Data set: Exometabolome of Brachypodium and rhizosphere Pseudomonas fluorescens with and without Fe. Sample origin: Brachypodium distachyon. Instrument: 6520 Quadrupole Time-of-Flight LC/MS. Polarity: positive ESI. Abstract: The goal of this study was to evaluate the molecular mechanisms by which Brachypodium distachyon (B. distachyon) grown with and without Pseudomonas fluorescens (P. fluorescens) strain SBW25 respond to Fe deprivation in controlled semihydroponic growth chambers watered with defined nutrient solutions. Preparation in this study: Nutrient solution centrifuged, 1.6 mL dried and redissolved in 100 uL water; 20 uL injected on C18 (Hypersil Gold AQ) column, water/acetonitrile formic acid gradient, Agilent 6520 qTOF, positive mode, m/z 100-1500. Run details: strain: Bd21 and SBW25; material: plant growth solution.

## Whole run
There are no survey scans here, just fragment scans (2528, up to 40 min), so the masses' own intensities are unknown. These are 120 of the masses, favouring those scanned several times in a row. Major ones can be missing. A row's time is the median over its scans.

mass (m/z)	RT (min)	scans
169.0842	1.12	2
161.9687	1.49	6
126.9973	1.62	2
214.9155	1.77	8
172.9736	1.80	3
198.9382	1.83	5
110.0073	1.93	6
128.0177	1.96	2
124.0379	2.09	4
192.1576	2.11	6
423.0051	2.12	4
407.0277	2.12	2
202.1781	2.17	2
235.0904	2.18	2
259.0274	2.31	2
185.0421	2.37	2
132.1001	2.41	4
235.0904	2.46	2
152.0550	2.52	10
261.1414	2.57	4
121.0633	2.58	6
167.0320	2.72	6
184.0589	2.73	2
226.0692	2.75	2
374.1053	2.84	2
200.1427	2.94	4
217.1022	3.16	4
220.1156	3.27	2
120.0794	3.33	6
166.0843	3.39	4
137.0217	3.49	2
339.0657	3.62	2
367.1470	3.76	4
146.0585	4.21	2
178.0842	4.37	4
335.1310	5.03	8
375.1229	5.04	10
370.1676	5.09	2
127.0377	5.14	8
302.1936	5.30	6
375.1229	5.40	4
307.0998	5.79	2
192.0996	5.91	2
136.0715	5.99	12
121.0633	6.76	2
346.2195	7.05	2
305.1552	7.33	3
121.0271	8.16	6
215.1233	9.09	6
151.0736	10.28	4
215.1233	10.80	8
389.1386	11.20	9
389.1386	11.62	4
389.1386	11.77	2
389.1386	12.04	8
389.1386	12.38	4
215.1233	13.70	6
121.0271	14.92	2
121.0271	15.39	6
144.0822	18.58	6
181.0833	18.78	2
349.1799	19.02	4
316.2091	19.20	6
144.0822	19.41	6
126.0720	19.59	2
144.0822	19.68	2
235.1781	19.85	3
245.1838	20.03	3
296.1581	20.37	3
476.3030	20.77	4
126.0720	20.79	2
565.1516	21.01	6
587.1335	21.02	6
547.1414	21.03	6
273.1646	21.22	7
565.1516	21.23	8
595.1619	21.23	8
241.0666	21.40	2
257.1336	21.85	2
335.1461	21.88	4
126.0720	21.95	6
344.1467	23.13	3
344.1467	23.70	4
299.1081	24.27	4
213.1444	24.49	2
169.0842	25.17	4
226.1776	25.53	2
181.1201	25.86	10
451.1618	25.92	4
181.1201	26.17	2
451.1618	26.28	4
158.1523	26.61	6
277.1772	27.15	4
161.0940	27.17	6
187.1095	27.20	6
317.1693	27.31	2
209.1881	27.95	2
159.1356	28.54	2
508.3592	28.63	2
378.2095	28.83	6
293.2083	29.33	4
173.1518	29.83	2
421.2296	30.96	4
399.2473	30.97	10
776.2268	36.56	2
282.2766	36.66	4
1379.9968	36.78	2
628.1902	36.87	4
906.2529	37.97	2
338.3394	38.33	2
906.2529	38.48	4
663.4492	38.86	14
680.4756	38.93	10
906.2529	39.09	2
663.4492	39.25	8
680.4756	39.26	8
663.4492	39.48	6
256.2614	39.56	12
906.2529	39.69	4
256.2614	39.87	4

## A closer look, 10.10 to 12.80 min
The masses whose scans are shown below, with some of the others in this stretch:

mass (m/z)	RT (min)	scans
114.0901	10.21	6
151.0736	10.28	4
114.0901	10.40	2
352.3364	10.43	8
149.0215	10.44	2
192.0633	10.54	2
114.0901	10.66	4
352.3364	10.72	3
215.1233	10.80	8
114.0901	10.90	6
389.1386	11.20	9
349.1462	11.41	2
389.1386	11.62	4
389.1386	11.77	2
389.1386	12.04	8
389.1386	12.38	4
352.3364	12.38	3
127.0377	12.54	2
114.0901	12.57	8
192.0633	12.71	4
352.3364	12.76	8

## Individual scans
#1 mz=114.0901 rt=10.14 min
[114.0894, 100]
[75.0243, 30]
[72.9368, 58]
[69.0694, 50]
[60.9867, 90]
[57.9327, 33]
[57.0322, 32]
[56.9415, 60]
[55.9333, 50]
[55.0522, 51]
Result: C6H12NO+; most likely C6H11NO as [M+H]+. No structure assigned. Some main peaks are unassigned, so the spectrum may be mixed.

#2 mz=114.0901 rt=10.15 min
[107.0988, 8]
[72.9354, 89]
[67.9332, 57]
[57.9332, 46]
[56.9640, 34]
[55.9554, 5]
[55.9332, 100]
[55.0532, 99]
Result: Composition C6H12NO+; not identified further. This scan alone may not settle the call. Some main peaks are unassigned, so the spectrum may be mixed.

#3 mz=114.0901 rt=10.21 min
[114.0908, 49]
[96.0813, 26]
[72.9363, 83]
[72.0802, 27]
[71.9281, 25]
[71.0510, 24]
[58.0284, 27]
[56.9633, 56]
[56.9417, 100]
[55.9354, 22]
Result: C6H12NO+; most likely C6H11NO as [M+H]+. No structure assigned. Some main peaks are unassigned, so the spectrum may be mixed.

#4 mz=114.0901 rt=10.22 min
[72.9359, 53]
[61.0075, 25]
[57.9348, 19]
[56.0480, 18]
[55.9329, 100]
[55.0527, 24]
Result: Reads as inorganic or metal-containing ion. Confidence 0.80.

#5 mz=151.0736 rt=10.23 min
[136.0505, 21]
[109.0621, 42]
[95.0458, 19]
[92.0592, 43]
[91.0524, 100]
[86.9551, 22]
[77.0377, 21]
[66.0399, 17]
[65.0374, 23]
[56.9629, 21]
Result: C9H11O2+; most likely C9H10O2 as [M+H]+. No structure assigned. Some main peaks are unassigned, so the spectrum may be mixed.

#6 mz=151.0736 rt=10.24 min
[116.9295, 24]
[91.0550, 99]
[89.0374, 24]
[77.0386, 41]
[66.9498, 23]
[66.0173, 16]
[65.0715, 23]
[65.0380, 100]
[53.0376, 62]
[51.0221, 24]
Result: C9H11O2+; most likely C9H10O2 as [M+H]+. No structure assigned. This scan alone may not settle the call. Confidence 0.84.
Assigned peaks:
- 89.0374 C7H5+ loss of C2H6O2
- 77.0386 C6H5+ loss of C3H6O2
- 65.0380 C5H5+ loss of C4H6O2
- 53.0376 C4H5+ loss of C5H6O2
- 51.0221 C4H3+

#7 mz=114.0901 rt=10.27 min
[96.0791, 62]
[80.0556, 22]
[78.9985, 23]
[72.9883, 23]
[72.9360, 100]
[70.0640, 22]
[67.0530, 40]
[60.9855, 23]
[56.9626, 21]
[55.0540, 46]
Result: C6H12NO+; most likely C6H11NO as [M+H]+. No structure assigned. Some main peaks are unassigned, so the spectrum may be mixed.

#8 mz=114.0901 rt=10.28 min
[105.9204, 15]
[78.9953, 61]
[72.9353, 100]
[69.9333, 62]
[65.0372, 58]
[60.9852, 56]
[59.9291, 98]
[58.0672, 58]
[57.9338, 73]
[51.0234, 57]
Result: Best ion formula, uncertain: C6H12NO+. This scan alone may not settle the call. Some main peaks are unassigned, so the spectrum may be mixed.

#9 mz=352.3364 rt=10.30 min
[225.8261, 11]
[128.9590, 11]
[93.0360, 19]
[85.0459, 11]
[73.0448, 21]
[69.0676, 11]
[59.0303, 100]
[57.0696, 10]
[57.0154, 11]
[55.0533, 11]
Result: Fragments with one fitting formula: 57.0696 C4H9+, 55.0533 C4H7+.

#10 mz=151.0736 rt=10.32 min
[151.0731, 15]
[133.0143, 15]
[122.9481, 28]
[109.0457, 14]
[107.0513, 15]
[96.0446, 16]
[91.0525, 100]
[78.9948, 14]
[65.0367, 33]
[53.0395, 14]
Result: C9H11O2+; most likely C9H10O2 as [M+H]+. No structure assigned. Some main peaks are unassigned, so the spectrum may be mixed.

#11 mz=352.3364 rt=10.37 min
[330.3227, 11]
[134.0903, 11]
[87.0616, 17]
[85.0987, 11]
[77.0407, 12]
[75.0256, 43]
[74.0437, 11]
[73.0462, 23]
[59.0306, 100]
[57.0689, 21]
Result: Fragments with one fitting formula: 57.0689 C4H9+.

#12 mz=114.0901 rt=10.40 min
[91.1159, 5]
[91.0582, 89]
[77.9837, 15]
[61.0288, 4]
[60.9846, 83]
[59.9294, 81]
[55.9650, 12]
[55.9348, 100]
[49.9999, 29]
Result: Best ion formula, uncertain: C6H12NO+. Some main peaks are unassigned, so the spectrum may be mixed.

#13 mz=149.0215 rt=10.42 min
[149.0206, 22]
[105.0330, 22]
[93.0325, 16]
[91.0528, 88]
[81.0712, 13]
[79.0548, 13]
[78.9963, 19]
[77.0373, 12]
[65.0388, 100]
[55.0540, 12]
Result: Best ion formula, uncertain: C8H5O3+. Some main peaks are unassigned, so the spectrum may be mixed.

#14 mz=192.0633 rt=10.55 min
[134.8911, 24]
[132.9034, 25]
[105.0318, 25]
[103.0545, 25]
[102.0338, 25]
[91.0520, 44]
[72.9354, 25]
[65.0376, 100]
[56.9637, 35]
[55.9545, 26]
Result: Best ion formula, uncertain: C10H10NO3+. This scan alone may not settle the call. Some main peaks are unassigned, so the spectrum may be mixed.

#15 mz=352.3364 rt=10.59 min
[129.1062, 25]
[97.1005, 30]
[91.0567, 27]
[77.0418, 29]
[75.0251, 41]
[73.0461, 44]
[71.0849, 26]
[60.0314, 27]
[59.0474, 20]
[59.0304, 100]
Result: Fragments with one fitting formula: 97.1005 C7H13+, 71.0849 C5H11+.

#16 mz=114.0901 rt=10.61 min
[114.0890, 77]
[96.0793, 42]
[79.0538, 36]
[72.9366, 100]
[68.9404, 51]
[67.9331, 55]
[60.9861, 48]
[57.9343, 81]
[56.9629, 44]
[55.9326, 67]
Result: C6H12NO+; most likely C6H11NO as [M+H]+. No structure assigned. Some main peaks are unassigned, so the spectrum may be mixed.

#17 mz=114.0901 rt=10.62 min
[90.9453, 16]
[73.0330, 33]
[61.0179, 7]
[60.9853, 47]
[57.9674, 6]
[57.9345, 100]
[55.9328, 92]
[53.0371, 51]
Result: Reads as inorganic or metal-containing ion. Confidence 0.80.

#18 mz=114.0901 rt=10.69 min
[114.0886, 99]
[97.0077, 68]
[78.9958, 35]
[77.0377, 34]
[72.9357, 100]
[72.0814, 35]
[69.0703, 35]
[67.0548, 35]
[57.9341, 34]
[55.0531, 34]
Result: Fragments with one fitting formula: 69.0703 C5H9+, 55.0531 C4H7+.

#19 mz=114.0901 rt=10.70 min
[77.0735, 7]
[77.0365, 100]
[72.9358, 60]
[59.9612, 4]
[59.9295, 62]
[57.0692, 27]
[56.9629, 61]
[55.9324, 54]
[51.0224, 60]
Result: Best ion formula, uncertain: C6H12NO+. This scan alone may not settle the call. Some main peaks are unassigned, so the spectrum may be mixed.

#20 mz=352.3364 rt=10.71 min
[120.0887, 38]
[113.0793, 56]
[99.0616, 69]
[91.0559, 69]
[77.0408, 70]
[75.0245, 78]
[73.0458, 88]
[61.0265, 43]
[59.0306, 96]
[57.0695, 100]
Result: Fragments with one fitting formula: 57.0695 C4H9+.

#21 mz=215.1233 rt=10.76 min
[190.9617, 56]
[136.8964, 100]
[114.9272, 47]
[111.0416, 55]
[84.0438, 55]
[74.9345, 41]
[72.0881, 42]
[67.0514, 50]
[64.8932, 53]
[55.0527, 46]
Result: Unassigned.

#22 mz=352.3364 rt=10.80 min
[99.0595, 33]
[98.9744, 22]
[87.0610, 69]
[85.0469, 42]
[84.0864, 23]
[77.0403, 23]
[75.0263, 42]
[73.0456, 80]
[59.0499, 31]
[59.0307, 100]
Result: Not annotated.

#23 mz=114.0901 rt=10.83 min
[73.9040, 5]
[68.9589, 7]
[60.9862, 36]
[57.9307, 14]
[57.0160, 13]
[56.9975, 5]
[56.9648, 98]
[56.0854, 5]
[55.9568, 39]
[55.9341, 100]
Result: Reads as inorganic or metal-containing ion. Confidence 0.80.

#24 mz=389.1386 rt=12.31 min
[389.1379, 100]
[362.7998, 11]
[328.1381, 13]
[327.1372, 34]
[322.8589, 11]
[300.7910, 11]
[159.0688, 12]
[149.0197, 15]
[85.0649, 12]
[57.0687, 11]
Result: Best ion formula, uncertain: C15H26NaO10+.

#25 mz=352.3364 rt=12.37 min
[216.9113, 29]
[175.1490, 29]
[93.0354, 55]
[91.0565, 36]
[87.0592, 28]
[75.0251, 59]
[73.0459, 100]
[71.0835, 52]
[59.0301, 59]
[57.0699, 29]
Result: Fragments with one fitting formula: 57.0699 C4H9+.

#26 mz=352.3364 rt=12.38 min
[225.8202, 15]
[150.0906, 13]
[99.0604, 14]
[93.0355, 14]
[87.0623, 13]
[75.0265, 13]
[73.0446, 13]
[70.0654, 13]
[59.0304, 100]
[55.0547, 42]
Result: Fragments with one fitting formula: 150.0906 C9H12NO+, 70.0654 C4H8N+, 55.0547 C4H7+.

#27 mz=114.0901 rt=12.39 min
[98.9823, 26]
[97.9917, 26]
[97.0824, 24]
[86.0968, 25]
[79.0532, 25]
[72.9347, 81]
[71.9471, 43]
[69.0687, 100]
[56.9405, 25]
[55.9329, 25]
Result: C6H12NO+; most likely C6H11NO as [M+H]+. No structure assigned. Some main peaks are unassigned, so the spectrum may be mixed.

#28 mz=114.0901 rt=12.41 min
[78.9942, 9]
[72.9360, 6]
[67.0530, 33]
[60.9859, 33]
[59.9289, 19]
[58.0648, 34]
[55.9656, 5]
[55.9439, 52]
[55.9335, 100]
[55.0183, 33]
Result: C6H12NO+; most likely C6H11NO as [M+H]+. No structure assigned. Some main peaks are unassigned, so the spectrum may be mixed.

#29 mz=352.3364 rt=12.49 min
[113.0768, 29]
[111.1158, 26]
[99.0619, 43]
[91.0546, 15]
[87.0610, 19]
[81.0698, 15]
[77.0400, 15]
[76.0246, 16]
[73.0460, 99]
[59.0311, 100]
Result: Fragments with one fitting formula: 111.1158 C8H15+, 81.0698 C6H9+.

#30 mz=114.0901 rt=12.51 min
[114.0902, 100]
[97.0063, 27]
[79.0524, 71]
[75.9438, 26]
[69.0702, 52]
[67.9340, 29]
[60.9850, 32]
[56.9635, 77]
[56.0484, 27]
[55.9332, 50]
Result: C6H12NO+; most likely C6H11NO as [M+H]+. No structure assigned.

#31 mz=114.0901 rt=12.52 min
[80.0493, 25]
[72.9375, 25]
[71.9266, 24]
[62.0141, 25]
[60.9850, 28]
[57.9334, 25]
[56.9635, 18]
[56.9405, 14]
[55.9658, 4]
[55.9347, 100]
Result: Reads as inorganic or metal-containing ion. Confidence 0.80.

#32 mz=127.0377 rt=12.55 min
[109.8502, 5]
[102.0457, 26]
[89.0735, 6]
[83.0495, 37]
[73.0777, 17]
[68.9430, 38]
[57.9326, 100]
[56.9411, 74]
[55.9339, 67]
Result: Best ion formula, uncertain: C6H7O3+. This scan alone may not settle the call. Some main peaks are unassigned, so the spectrum may be mixed.

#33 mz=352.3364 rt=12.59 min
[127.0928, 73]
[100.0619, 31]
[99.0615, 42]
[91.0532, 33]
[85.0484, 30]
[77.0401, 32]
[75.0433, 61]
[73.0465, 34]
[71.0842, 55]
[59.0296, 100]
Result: Fragments with one fitting formula: 91.0532 C7H7+, 75.0433 C3H7O2+, 71.0842 C5H11+. Often a marker: 91.0532 (benzyl or tropylium); isomers are possible.

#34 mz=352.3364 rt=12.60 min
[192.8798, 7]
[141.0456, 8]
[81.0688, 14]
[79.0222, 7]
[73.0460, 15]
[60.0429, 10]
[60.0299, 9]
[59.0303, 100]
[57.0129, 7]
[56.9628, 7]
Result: Fragments with one fitting formula: 81.0688 C6H9+, 60.0429 C2H6NO+.

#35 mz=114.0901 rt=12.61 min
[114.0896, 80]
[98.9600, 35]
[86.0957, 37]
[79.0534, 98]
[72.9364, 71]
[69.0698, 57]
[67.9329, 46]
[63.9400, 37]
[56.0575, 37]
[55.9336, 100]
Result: Composition C6H12NO+; not identified further. Some main peaks are unassigned, so the spectrum may be mixed.

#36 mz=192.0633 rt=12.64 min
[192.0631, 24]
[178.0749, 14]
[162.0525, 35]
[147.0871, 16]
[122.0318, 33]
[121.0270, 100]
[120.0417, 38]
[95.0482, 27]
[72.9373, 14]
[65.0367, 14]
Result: Best ion formula, uncertain: C10H10NO3+.

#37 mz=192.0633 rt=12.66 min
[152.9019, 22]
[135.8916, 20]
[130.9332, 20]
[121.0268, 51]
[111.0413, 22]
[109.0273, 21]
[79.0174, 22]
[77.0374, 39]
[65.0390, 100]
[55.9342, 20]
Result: Best ion formula, uncertain: C10H10NO3+. Confidence 0.68.
Assigned peaks:
- 121.0268 C7H5O2+ loss of C3H5NO
- 109.0273 C6H5O2+ loss of C4H5NO
- 79.0174 C5H3O+
- 77.0374 C6H5+
- 65.0390 C5H5+

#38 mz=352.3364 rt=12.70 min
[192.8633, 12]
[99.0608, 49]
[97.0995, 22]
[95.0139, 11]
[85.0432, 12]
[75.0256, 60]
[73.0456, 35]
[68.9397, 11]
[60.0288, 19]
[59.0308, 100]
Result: Fragments with one fitting formula: 97.0995 C7H13+.

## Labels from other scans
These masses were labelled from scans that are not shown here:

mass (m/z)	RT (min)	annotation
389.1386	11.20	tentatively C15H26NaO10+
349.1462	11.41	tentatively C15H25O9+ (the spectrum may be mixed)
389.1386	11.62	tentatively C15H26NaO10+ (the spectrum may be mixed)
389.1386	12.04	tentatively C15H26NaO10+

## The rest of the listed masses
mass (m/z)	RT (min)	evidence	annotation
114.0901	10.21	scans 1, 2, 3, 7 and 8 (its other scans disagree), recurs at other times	probably C6H11NO [M+H]+ (the spectrum may be mixed) (perhaps background, or a peak's tail)
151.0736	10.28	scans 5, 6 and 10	probably C9H10O2 [M+H]+ (the spectrum may be mixed)
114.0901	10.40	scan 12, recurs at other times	tentatively C6H12NO+ (the spectrum may be mixed) (perhaps background, or a peak's tail)
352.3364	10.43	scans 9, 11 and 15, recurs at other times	unknown (perhaps background, or a peak's tail)
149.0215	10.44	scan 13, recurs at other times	tentatively C8H5O3+ (the spectrum may be mixed) (perhaps background, or a peak's tail)
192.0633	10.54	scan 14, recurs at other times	tentatively C10H10NO3+ (the spectrum may be mixed) (perhaps background, or a peak's tail)
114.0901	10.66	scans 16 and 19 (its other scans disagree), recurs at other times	probably C6H11NO [M+H]+ (the spectrum may be mixed) (perhaps background, or a peak's tail)
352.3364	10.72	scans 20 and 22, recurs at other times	unknown (perhaps background, or a peak's tail)
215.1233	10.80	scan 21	unknown
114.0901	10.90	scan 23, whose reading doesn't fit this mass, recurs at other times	unknown (perhaps background, or a peak's tail)
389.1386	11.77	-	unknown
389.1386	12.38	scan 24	tentatively C15H26NaO10+
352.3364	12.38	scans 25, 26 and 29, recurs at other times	unknown (perhaps background, or a peak's tail)
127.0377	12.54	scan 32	tentatively C6H7O3+ (the spectrum may be mixed)
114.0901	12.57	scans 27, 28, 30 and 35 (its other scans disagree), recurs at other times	probably C6H11NO [M+H]+ (the spectrum may be mixed) (perhaps background, or a peak's tail)
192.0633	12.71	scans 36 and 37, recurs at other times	tentatively C10H10NO3+ (perhaps background, or a peak's tail)
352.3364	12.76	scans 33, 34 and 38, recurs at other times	unknown (perhaps background, or a peak's tail)